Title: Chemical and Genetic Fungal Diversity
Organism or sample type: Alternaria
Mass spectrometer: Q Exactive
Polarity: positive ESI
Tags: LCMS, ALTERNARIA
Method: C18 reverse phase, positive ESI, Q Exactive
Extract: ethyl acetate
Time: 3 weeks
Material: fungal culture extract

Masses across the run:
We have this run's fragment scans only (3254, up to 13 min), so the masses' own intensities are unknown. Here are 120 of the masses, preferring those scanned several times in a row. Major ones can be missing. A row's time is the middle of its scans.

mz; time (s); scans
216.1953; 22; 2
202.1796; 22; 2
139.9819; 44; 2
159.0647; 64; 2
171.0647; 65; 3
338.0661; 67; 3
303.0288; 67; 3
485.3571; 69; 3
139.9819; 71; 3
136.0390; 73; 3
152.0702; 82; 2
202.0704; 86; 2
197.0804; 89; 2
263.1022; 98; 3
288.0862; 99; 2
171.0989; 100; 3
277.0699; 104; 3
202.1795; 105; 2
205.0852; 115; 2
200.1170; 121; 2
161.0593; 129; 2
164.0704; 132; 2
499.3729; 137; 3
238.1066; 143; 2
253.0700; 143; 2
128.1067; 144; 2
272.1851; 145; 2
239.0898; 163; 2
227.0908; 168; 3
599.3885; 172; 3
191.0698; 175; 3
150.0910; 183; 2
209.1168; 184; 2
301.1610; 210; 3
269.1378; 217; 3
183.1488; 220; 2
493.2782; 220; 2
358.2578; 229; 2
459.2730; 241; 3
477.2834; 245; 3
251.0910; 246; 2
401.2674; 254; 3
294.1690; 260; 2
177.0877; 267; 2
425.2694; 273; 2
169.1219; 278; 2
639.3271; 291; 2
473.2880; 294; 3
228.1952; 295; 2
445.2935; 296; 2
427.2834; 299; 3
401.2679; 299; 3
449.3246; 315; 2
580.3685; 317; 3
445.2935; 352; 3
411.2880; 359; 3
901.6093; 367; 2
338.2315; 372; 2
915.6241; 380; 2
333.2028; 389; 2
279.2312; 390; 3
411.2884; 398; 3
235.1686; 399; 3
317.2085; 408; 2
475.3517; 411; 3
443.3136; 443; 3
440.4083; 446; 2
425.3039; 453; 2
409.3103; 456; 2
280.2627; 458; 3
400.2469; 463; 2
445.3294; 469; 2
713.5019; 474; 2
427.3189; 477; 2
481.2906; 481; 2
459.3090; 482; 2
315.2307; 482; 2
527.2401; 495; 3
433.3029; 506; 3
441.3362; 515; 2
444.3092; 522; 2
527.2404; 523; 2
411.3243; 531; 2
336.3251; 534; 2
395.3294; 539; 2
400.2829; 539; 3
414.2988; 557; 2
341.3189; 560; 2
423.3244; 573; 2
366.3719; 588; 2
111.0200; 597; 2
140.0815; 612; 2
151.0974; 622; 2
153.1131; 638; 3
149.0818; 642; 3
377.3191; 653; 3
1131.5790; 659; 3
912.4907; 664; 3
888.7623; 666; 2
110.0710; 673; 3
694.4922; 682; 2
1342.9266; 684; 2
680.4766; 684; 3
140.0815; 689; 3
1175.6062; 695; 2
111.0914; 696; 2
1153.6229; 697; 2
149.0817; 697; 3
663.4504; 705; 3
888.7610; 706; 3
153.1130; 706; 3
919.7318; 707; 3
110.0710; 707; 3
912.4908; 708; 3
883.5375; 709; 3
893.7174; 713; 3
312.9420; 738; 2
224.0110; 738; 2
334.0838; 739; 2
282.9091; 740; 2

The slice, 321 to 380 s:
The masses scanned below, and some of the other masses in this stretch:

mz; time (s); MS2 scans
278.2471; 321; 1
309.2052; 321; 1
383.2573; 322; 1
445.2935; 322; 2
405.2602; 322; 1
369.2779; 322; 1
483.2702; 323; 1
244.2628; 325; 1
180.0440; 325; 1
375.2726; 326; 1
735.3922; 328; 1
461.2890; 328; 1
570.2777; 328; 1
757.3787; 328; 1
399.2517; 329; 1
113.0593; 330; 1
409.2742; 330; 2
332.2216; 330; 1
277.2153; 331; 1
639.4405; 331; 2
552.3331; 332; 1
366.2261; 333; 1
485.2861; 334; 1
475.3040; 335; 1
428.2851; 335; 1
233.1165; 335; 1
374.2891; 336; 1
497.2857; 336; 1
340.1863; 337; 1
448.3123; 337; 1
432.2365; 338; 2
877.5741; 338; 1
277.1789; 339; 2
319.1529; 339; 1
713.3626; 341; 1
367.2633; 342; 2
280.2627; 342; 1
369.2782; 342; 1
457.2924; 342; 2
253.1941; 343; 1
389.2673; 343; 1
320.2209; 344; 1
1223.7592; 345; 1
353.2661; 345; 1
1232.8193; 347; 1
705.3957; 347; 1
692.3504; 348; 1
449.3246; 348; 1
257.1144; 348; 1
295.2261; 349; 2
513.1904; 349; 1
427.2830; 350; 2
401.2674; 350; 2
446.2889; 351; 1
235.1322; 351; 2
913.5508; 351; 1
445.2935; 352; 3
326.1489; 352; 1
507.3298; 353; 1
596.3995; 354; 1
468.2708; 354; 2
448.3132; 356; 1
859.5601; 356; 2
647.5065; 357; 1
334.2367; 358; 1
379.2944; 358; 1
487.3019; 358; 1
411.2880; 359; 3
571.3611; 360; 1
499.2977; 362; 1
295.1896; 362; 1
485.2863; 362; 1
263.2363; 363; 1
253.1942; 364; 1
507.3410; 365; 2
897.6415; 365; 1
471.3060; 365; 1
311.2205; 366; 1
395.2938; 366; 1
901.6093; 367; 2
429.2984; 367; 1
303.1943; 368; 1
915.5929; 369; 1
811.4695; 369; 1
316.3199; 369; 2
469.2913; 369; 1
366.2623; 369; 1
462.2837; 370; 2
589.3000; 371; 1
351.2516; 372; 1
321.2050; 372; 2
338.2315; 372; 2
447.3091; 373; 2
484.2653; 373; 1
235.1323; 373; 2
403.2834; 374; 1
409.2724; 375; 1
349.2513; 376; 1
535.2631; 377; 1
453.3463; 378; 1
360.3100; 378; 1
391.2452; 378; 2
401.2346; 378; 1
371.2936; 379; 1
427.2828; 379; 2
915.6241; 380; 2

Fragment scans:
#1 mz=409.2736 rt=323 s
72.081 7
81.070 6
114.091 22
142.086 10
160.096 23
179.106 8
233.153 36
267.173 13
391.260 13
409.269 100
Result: Low-mass fragments fit 160.096 C7H14NO3+, 142.086 C7H12NO2+, 114.091 C6H12NO+, 81.070 C6H9+, 72.081 C4H10N+. Formula: undetermined. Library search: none.

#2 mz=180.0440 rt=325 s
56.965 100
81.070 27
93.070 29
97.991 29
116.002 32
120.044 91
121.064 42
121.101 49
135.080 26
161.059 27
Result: Likely calcium adduct ion: CaC6H10N3O+. This scan alone may not settle the call. Confidence 0.76.

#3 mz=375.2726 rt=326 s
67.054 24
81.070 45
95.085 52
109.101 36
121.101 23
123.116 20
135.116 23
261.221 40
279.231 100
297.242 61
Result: Ion C20H39O6+, likely [M+H]+ of C20H38O6; structure open. Confidence 0.99. Class: Fatty Acyls.
Peak assignments: 297.242 C18H33O3+ loss of C2H6O3; 279.231 C18H31O2+; 261.221 C18H29O+; 135.116 C10H15+; 123.116 C9H15+; 121.101 C9H13+; 109.101 C8H13+; 95.085 C7H11+; 81.070 C6H9+; 67.054 C5H7+

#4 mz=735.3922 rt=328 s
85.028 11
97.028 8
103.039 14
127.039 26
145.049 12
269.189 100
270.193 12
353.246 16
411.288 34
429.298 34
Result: Ion C39H59O13+, likely [M+H]+ of C39H58O13; structure open. Confidence 0.87.
Peak assignments: 429.298 C27H41O4+; 411.288 C27H39O3+; 353.246 C24H33O2+; 269.189 C19H25O+; 145.049 C6H9O4+; 127.039 C6H7O3+; 103.039 C4H7O3+; 97.028 C5H5O2+; 85.028 C4H5O2+

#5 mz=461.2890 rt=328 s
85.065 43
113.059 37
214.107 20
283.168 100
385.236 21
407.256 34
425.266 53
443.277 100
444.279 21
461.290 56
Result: Ion C27H41O6+, likely [M+H]+ of C27H40O6; structure open. Confidence 0.72.
Peak assignments: 461.290 C27H41O6+ precursor; 443.277 C27H39O5+ loss of H2O; 425.266 C27H37O4+ loss of 2 H2O; 407.256 C27H35O3+ loss of 3 H2O; 385.236 C24H33O4+ loss of C3H8O2; 283.168 C19H23O2+; 113.059 C6H9O2+; 85.065 C5H9O+

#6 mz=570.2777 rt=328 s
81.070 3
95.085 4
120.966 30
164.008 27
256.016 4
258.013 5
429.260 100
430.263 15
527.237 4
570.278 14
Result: Likely AKML D, CC1CCCC=CCCCCCCCCC(O)C(O)C2OC2C(OP(=O)(O)OCCN)CC=CC(=O)O1 (C26H46NO9P, [M+Na]+). Confidence 0.73.
Peak assignments: 570.278 C26H46NNaO9P+ precursor; 429.260 C24H38NaO5+; 258.013 C7H10NNaO6P+; 164.008 C2H8NNaO4P+
Possible structures for C26H46NO9P [M+Na]+ (probability): AKML D, CC1CCCC=CCCCCCCCCC(O)C(O)C2OC2C(OP(=O)(O)OCCN)CC=CC(=O)O1: 0.73; something else: 0.27

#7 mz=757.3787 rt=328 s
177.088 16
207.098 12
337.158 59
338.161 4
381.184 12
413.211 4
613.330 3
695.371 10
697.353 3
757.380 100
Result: Formula only (level 4): C41H47F3N8O3, [M+H]+.
Peak assignments: 757.380 C41H48F3N8O3+ precursor; 695.371 C40H47F2N7O2+•

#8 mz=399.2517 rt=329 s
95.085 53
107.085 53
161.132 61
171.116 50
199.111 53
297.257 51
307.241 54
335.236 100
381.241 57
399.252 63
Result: Level 3: related to the [M+H-H2O]+ ion of terpestacin, CC1=CCC2(C)C(=O)C(O)=C(C(C)CO)C2CC=C(C)C(O)CCC(C)=CCC1, with +O -H2 (+13.9793 Da). (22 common, 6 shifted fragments) That gives C25H35O4+. Treat the relationship as a lead only.
Peak assignments: 399.252 C25H35O4+ precursor; 381.241 C25H33O3+ loss of H2O; 199.111 C14H15O+; 161.132 C12H17+; 107.085 C8H11+; 95.085 C7H11+

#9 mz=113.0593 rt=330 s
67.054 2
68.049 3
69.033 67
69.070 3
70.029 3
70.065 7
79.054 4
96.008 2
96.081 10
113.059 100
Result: Low-mass fragments fit 79.054 C6H7+, 69.033 C4H5O+. Formula: undetermined. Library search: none.

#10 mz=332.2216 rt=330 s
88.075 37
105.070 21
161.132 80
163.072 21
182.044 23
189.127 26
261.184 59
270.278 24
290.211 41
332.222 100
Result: Composition C20H30NO3+; not identified further. Confidence 0.98.
Peak assignments: 332.222 C20H30NO3+ precursor; 290.211 C18H28NO2+ loss of C2H2O; 261.184 C17H25O2+ loss of C3H5NO; 189.127 C13H17O+; 161.132 C12H17+; 105.070 C8H9+; 88.075 C4H10NO+

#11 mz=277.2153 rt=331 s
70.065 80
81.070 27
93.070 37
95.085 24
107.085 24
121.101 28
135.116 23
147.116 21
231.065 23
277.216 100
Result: Low-mass fragments fit 147.116 C11H15+, 135.116 C10H15+, 121.101 C9H13+, 107.085 C8H11+, 95.085 C7H11+, 93.070 C7H9+, 81.070 C6H9+, 70.065 C4H8N+. Commonly read as 70.065 (proline immonium), though other structures fit. Formula: undetermined. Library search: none.

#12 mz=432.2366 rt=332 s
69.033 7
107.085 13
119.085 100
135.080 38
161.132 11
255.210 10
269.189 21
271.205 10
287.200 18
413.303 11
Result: Ion C24H34NO6+, likely [M+NH4]+ of C24H30O6; structure open. Confidence 0.84.
Peak assignments: 287.200 C19H27O2+; 271.205 C19H27O+; 269.189 C19H25O+; 255.210 C19H27+; 161.132 C12H17+; 135.080 C9H11O+; 119.085 C9H11+; 107.085 C8H11+; 69.033 C4H5O+
Possible structures for C24H30O6 [M+NH4]+ (probability): Eplerenone, COC(=O)C1C=C2CC(=O)CCC2(C)C23OC2CC2(C)C(CCC24CCC(=O)O4)C13: 0.22; Dimethyldibenzylidene sorbitol, Cc1ccc(C2OC3COC(c4ccc(C)c(C)c4)OC3C(C(O)CO)O2)cc1C: 0.14; Cc1ccc(C2OCC(C(O)C(O)C3COC(c4ccc(C)c(C)c4)O3)O2)cc1C: 0.08; Cc1ccc(C2OC3COC(c4ccc(C)cc4C)OC3C(C(O)CO)O2)c(C)c1: 0.05; CCc1ccc(C2OC3COC(c4ccc(CC)cc4)OC3C(C(O)CO)O2)cc1: 0.04; something else: 0.47

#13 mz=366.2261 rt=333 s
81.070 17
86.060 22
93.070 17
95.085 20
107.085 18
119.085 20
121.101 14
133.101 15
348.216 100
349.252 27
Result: Composition C20H32NO5+; not identified further. Confidence 1.00.
Peak assignments: 348.216 C20H30NO4+ loss of H2O; 133.101 C10H13+; 121.101 C9H13+; 119.085 C9H11+; 107.085 C8H11+; 95.085 C7H11+; 93.070 C7H9+; 86.060 C4H8NO+; 81.070 C6H9+

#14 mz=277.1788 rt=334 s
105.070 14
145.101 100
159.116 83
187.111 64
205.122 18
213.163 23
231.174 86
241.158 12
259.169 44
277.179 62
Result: Composition C17H25O3+; not identified further. Confidence 0.99.
Peak assignments: 277.179 C17H25O3+ precursor; 259.169 C17H23O2+ loss of H2O; 241.158 C17H21O+ loss of 2 H2O; 231.174 C16H23O+ loss of CH2O2; 213.163 C16H21+ loss of CH2O2 + H2O; 205.122 C13H17O2+ loss of C4H8O; 187.111 C13H15O+ loss of C4H10O2; 159.116 C12H15+; 145.101 C11H13+; 105.070 C8H9+

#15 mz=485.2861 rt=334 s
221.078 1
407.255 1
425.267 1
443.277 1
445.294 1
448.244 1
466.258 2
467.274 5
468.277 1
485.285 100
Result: Ion C27H42NaO6+, likely [M+Na]+ of C27H42O6; structure open. Confidence 0.92.
Peak assignments: 485.285 C27H42NaO6+ precursor; 467.274 C27H40NaO5+ loss of H2O; 445.294 C27H41O5+ loss of HNaO; 407.255 C25H36NaO3+ loss of C2H6O3; 221.078 C10H14NaO4+
Possible structures for C27H42O6 [M+Na]+ (probability): 3-dehydroecdysone, CC(C(O)CCC(C)(C)O)C1CCC2(O)C3=CC(=O)C4CC(=O)C(O)CC4(C)C3CCC12C: 0.15; Podecdysone B, CC(C)(O)CCC(O)C(C)(O)C1CC=C2C3=C(CCC21C)C1(C)CC(O)C(O)CC1C(=O)C3: 0.07; shidasterone, CC1(C)CCC(C(C)(O)C2CCC3(O)C4=CC(=O)C5CC(O)C(O)CC5(C)C4CCC23C)O1: 0.06; something else: 0.72

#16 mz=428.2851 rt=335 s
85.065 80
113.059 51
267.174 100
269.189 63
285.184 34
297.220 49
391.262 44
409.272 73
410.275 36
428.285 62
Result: Tentative composition C27H39O4+. The selected precursor is its M+1 isotope peak. Confidence 0.86.

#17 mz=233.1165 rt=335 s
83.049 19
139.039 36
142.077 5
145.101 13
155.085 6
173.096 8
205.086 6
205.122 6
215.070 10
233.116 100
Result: Composition C14H17O3+; not identified further. Confidence 1.00. Class: Pyrans.
Peak assignments: 233.116 C14H17O3+ precursor; 205.122 C13H17O2+ loss of CO; 205.086 C12H13O3+ loss of C2H4; 173.096 C12H13O+ loss of C2H4O2; 155.085 C12H11+ loss of C2H6O3; 145.101 C11H13+ loss of C3H4O3; 142.077 C11H10+•; 139.039 C7H7O3+ loss of C7H10; 83.049 C5H7O+

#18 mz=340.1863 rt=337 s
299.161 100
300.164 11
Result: Formula candidates: C17H30N3S2+, score 0.26. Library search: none.

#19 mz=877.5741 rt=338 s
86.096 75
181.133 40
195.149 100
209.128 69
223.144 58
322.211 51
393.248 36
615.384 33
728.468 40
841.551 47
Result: Low-mass fragments fit 86.096 C5H12N+. Commonly read as 86.096 (leucine or isoleucine immonium), though other structures fit. Formula: undetermined. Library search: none.

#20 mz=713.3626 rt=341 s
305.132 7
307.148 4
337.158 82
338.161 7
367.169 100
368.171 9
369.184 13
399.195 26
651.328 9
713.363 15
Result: Formula candidates: C38H53N2O11+, score 0.10. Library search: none.

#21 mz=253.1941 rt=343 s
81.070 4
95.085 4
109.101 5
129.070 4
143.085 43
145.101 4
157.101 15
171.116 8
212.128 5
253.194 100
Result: Composition C19H25+; not identified further. Confidence 1.00.
Peak assignments: 253.194 C19H25+ precursor; 171.116 C13H15+ loss of C6H10; 157.101 C12H13+ loss of C7H12; 145.101 C11H13+; 143.085 C11H11+; 129.070 C10H9+; 109.101 C8H13+; 95.085 C7H11+; 81.070 C6H9+
Possible structures (probability): Dehydroepiandrosterone, CC12CCC3C(CC=C4CC(O)CCC43C)C1CCC2=O as [M+H-2H2O]+: 0.43; Cc1ccc2c(c1)C(O)CC1C2CCC2(C)CCCC12 as [M+H-H2O]+: 0.03; something else: 0.54

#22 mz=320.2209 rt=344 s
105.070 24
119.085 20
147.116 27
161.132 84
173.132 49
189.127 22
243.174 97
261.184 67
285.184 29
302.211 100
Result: Composition C19H30NO3+; not identified further. Confidence 0.99.
Peak assignments: 302.211 C19H28NO2+ loss of H2O; 285.184 C19H25O2+ loss of H2O + NH3; 261.184 C17H25O2+ loss of C2H5NO; 243.174 C17H23O+ loss of C2H7NO2; 189.127 C13H17O+; 173.132 C13H17+; 161.132 C12H17+; 147.116 C11H15+; 119.085 C9H11+; 105.070 C8H9+

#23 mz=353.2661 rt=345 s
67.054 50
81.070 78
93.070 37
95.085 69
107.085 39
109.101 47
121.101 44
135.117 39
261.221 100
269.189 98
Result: Likely the lipid MG 18:3 (C21H36O4, [M+H]+). Confidence 0.90.
Peak assignments: 269.189 C19H25O+; 261.221 C18H29O+ loss of C3H8O3; 135.117 C10H15+; 121.101 C9H13+; 109.101 C8H13+; 107.085 C8H11+; 95.085 C7H11+; 93.070 C7H9+; 81.070 C6H9+; 67.054 C5H7+

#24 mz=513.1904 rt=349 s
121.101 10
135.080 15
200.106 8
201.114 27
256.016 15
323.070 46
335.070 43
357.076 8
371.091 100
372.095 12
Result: Low-mass fragments fit 135.080 C9H11O+, 121.101 C9H13+. Formula: undetermined. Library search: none.

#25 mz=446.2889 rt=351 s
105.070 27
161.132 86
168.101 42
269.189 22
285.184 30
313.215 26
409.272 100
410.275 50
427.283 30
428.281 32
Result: Ion C26H40NO5+, likely [M+H]+ of C26H39NO5; structure open. This scan alone may not settle the call. Confidence 0.91.
Peak assignments: 313.215 C21H29O2+; 285.184 C19H25O2+; 269.189 C19H25O+; 168.101 C9H14NO2+; 161.132 C12H17+; 105.070 C8H9+

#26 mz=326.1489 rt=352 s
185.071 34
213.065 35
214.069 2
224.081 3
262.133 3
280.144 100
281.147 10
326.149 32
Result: Ion C18H20N3O3+, likely [M+H]+ of C18H19N3O3; structure open. Confidence 1.00.
Peak assignments: 326.149 C18H20N3O3+ precursor; 280.144 C17H18N3O+ loss of CH2O2; 213.065 C12H9N2O2+; 185.071 C11H9N2O+
Possible structures for C18H19N3O3 [M+H]+ (probability): CCC(C)C(NC(=O)c1cc2c(cn1)[nH]c1ccccc12)C(=O)O: 0.05; CC(C)CC(NC(=O)c1nccc2c1[nH]c1ccccc12)C(=O)O (in silico): 0.04; CC(C)CC(NC(=O)c1cc2c(cn1)[nH]c1ccccc12)C(=O)O: 0.03; something else: 0.88

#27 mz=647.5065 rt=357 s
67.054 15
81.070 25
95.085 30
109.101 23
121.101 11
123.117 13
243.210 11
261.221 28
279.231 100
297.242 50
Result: Formula candidates: C36H71O9+, score 0.81. The first would be C36H70O9 as [M+H]+. Assuming C36H71O9+: assigned ions: 297.242 C18H33O3+, 279.231 C18H31O2+, 261.221 C18H29O+, 243.210 C18H27+, 123.117 C9H15+, 121.101 C9H13+, 109.101 C8H13+, 95.085 C7H11+, 81.070 C6H9+, 67.054 C5H7+. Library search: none.

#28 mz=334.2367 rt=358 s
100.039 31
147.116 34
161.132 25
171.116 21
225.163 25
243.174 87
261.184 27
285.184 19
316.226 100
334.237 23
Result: Composition C20H32NO3+; not identified further. Confidence 0.99.
Peak assignments: 334.237 C20H32NO3+ precursor; 316.226 C20H30NO2+ loss of H2O; 285.184 C19H25O2+; 261.184 C17H25O2+ loss of C3H7NO; 243.174 C17H23O+ loss of C3H9NO2; 225.163 C17H21+; 171.116 C13H15+; 161.132 C12H17+; 147.116 C11H15+; 100.039 C4H6NO2+

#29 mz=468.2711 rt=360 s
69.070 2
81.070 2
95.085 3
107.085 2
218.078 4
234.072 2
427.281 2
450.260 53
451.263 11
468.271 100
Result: Ion C26H39NNaO5+, likely [M+Na]+ of C26H39NO5; structure open. Confidence 0.83.
Peak assignments: 468.271 C26H39NNaO5+ precursor; 450.260 C26H37NNaO4+ loss of H2O; 234.072 C10H13NNaO4+; 218.078 C10H13NNaO3+; 107.085 C8H11+; 95.085 C7H11+; 81.070 C6H9+

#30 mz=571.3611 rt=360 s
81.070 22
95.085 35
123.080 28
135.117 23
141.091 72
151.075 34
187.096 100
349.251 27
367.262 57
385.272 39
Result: Composition C34H51O7+; not identified further. Confidence 0.99.
Peak assignments: 385.272 C25H37O3+; 367.262 C25H35O2+; 349.251 C25H33O+; 187.096 C9H15O4+; 151.075 C9H11O2+; 141.091 C8H13O2+; 135.117 C10H15+; 123.080 C8H11O+; 95.085 C7H11+; 81.070 C6H9+

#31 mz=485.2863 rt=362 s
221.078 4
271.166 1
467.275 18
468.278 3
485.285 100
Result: Ion C27H42NaO6+, likely [M+Na]+ of C27H42O6; structure open. Confidence 0.96. Class: Steroids and steroid derivatives.
Peak assignments: 485.285 C27H42NaO6+ precursor; 467.275 C27H40NaO5+ loss of H2O; 271.166 C16H24NaO2+; 221.078 C10H14NaO4+
Possible structures for C27H42O6 [M+Na]+ (probability): 3-dehydroecdysone, CC(C(O)CCC(C)(C)O)C1CCC2(O)C3=CC(=O)C4CC(=O)C(O)CC4(C)C3CCC12C: 0.15; Podecdysone B, CC(C)(O)CCC(O)C(C)(O)C1CC=C2C3=C(CCC21C)C1(C)CC(O)C(O)CC1C(=O)C3: 0.07; shidasterone, CC1(C)CCC(C(C)(O)C2CCC3(O)C4=CC(=O)C5CC(O)C(O)CC5(C)C4CCC23C)O1: 0.06; something else: 0.72

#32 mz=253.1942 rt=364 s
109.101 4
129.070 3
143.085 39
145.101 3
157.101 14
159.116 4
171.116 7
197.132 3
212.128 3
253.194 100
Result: Composition C19H25+; not identified further. Confidence 1.00.
Peak assignments: 253.194 C19H25+ precursor; 197.132 C15H17+ loss of C4H8; 171.116 C13H15+ loss of C6H10; 159.116 C12H15+ loss of C7H10; 157.101 C12H13+ loss of C7H12; 145.101 C11H13+; 143.085 C11H11+; 129.070 C10H9+; 109.101 C8H13+
Possible structures (probability): CC12CCC(O)CC1=CCC1C2CCC23CC2=CCC13 as [M+H-H2O]+: 0.10; Dehydroepiandrosterone, CC12CCC3C(CC=C4CC(O)CCC43C)C1CCC2=O as [M+H-2H2O]+: 0.08; CC12C=CCC1C1C(O)C=C3CC(O)CCC3(C)C1CC2 as [M+H-2H2O]+ (in silico): 0.03; something else: 0.79

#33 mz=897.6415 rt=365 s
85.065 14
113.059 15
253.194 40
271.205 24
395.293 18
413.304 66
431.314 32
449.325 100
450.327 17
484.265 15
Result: Composition C54H89O10+; not identified further. Confidence 0.96.
Peak assignments: 484.265 C25H40O9+•; 449.325 C27H45O5+; 431.314 C27H43O4+; 413.304 C27H41O3+; 395.293 C27H39O2+; 271.205 C19H27O+; 253.194 C19H25+; 113.059 C6H9O2+; 85.065 C5H9O+

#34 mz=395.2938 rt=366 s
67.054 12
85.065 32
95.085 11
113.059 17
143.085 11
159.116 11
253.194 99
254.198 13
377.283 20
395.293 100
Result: Composition C27H39O2+; not identified further. Confidence 1.00. Class: Steroids and steroid derivatives.
Peak assignments: 395.293 C27H39O2+ precursor; 377.283 C27H37O+ loss of H2O; 253.194 C19H25+; 159.116 C12H15+; 143.085 C11H11+; 113.059 C6H9O2+; 95.085 C7H11+; 85.065 C5H9O+; 67.054 C5H7+

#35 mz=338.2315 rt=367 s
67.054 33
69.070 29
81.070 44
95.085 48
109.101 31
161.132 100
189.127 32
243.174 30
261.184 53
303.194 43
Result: Ion C19H32NO4+, likely [M+NH4]+ of C19H28O4; structure open. Confidence 0.98.
Peak assignments: 303.194 C19H27O3+ loss of H2O + NH3; 261.184 C17H25O2+ loss of C2H7NO2; 243.174 C17H23O+; 189.127 C13H17O+; 161.132 C12H17+; 109.101 C8H13+; 95.085 C7H11+; 81.070 C6H9+; 69.070 C5H9+; 67.054 C5H7+

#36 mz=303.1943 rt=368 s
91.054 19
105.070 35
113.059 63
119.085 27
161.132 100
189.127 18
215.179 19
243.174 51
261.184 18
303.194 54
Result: Comes out with scan 35, and together they fit one molecule, C19H28O4, as [M+NH4]+ there and [M+H-H2O]+ here. The ion is then C19H27O3+.
Peak assignments: 303.194 C19H27O3+ precursor; 261.184 C17H25O2+ loss of C2H2O; 243.174 C17H23O+ loss of C2H4O2; 215.179 C16H23+ loss of C3H4O3; 189.127 C13H17O+; 161.132 C12H17+; 119.085 C9H11+; 113.059 C6H9O2+; 105.070 C8H9+; 91.054 C7H7+

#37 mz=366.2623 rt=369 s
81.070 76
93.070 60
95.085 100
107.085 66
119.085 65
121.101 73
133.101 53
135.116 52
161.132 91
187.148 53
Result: Composition C21H36NO4+; not identified further. Confidence 0.93.
Peak assignments: 187.148 C14H19+; 161.132 C12H17+; 135.116 C10H15+; 133.101 C10H13+; 121.101 C9H13+; 119.085 C9H11+; 107.085 C8H11+; 95.085 C7H11+; 93.070 C7H9+; 81.070 C6H9+

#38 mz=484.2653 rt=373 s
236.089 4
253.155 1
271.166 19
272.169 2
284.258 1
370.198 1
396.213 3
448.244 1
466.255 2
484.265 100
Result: Ion C26H39NNaO6+, likely [M+Na]+ of C26H39NO6; structure open. Confidence 0.92.
Peak assignments: 484.265 C26H39NNaO6+ precursor; 466.255 C26H37NNaO5+ loss of H2O; 396.213 C22H31NNaO4+ loss of C4H8O2; 370.198 C20H29NNaO4+; 284.258 C17H34NO2+; 271.166 C16H24NaO2+; 253.155 C16H22NaO+; 236.089 C10H15NNaO4+

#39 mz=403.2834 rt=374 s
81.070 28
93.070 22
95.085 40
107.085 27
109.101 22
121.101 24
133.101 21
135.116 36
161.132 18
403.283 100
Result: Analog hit: Asiatic Acid | CC1CCC2(C(=O)O)CCC3(C)C(=CCC4C5(C)CC(O)C(O)C(C)(CO)C5CCC43C)C2C1C | [M+H-H2O]+ | delta -68.0626 | -C5H8. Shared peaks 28, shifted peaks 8. That gives C25H39O4+. The scaffold is a hypothesis.
Peak assignments: 403.283 C25H39O4+ precursor; 161.132 C12H17+; 135.116 C10H15+; 133.101 C10H13+; 121.101 C9H13+; 109.101 C8H13+; 107.085 C8H11+; 95.085 C7H11+; 93.070 C7H9+; 81.070 C6H9+

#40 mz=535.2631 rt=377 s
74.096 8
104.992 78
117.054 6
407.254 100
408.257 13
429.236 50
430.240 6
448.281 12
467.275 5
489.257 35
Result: Mass differences fit CH2O2 to 489.257. Low-mass fragments fit 117.054 C5H9O3+, 74.096 C4H12N+. Formula: undetermined. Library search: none.

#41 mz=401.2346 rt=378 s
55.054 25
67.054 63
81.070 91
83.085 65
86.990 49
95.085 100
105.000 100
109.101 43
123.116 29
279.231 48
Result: Best formula C21H36O5S as [M+H]+; not identified further.
Peak assignments: 279.231 C18H31O2+; 123.116 C9H15+; 109.101 C8H13+; 105.000 C3H5O2S+; 95.085 C7H11+; 86.990 C3H3OS+; 83.085 C6H11+; 81.070 C6H9+; 67.054 C5H7+; 55.054 C4H7+

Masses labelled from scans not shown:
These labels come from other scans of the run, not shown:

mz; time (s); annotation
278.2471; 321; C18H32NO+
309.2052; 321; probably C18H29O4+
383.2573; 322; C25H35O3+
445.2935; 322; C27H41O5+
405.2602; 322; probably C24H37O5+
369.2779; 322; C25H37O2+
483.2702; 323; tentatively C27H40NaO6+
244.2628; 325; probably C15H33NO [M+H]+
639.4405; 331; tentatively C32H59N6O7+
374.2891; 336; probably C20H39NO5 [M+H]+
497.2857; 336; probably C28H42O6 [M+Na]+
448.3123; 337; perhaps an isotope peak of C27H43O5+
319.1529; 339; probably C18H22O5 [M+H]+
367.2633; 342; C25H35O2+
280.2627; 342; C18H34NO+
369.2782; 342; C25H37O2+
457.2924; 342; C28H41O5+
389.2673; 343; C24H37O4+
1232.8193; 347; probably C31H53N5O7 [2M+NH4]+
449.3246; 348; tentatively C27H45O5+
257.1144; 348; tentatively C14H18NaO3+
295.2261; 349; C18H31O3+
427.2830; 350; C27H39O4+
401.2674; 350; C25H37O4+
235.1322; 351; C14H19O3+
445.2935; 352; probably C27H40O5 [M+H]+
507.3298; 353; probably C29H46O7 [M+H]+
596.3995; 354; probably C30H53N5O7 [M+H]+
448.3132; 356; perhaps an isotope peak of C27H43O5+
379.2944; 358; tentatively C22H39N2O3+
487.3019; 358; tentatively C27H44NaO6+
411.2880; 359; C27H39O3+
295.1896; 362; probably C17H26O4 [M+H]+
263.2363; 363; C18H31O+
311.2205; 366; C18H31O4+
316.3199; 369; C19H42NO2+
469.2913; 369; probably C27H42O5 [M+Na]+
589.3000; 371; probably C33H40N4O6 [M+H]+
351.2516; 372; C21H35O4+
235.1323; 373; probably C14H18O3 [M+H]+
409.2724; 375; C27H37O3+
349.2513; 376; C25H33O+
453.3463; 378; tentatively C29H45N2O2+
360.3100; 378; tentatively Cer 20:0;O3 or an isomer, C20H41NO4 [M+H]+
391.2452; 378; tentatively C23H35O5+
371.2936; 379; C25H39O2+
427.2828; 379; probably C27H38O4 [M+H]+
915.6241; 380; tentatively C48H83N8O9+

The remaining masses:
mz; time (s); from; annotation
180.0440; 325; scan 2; probably a calcium adduct ion
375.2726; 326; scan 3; probably C20H38O6 [M+H]+
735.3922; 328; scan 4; probably C39H58O13 [M+H]+
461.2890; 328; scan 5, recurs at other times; probably C27H40O6 [M+H]+ (perhaps background, or a peak's tail)
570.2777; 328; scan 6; likely AKML D, C26H46NO9P [M+Na]+
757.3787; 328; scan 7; probably C41H47F3N8O3 [M+H]+
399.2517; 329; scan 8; C25H35O4+
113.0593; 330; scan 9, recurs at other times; no label (perhaps background, or a peak's tail)
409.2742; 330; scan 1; no label
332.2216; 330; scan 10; C20H30NO3+
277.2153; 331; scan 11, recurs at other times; no label (perhaps background, or a peak's tail)
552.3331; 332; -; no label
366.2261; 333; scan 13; C20H32NO5+
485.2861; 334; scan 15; probably C27H42O6 [M+Na]+
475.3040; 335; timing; probably [M+H]+ of the molecule that gives 497.2857 (C28H42O6)
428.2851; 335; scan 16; perhaps an isotope peak of C27H39O4+
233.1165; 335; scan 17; C14H17O3+
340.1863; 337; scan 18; no label
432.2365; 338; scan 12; probably C24H30O6 [M+NH4]+
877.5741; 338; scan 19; no label
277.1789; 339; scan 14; C17H25O3+
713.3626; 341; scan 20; no label
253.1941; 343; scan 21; C19H25+
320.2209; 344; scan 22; C19H30NO3+
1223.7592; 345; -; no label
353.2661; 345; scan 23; likely MG 18:3, C21H36O4 [M+H]+
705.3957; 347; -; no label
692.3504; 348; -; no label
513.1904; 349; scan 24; no label
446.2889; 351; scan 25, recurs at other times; probably C26H39NO5 [M+H]+ (perhaps background, or a peak's tail)
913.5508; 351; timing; probably [2M+Na]+ of the molecule that gives 468.2708 (C26H39NO5)
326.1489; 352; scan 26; probably C18H19N3O3 [M+H]+
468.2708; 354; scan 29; probably C26H39NO5 [M+Na]+
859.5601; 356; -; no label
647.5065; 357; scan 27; no label
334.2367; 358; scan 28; C20H32NO3+
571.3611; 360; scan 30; C34H51O7+
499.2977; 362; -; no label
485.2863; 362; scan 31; probably C27H42O6 [M+Na]+
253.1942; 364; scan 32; C19H25+
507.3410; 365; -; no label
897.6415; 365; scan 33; C54H89O10+
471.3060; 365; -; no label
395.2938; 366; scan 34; C27H39O2+
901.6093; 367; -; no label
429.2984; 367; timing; probably [M+H-H2O]+ of the molecule that gives 469.2913 (C27H42O5)
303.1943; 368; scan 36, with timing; probably [M+H-H2O]+ of the molecule that gives 338.2315 (C19H28O4)
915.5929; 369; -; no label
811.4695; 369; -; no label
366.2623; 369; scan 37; C21H36NO4+
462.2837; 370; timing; probably [M+H]+ of the molecule that gives 484.2653 (C26H39NO6)
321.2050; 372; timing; probably [M+H]+ of the molecule that gives 338.2315 (C19H28O4)
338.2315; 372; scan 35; probably C19H28O4 [M+NH4]+
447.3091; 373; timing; probably [M+H]+ of the molecule that gives 469.2913 (C27H42O5)
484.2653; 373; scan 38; probably C26H39NO6 [M+Na]+
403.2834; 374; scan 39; C25H39O4+
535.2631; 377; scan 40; no label
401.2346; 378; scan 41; probably C21H36O5S [M+H]+

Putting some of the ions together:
- At 336 s, 2 masses probably come from one molecule, C28H42O6: 497.2857 [M+Na]+ and 475.3040 [M+H]+.
- At 354 s, 2 masses probably come from one molecule, C26H39NO5: 468.2708 [M+Na]+ and 913.5508 [2M+Na]+.
- At 369 s, 3 masses probably come from one molecule, C27H42O5: 469.2913 [M+Na]+, 447.3091 [M+H]+ and 429.2984 [M+H-H2O]+.
- At 372 s, 3 masses probably come from one molecule, C19H28O4: 338.2315 [M+NH4]+, 321.2050 [M+H]+ and 303.1943 [M+H-H2O]+.
- At 373 s, 2 masses probably come from one molecule, C26H39NO6: 484.2653 [M+Na]+ and 462.2837 [M+H]+.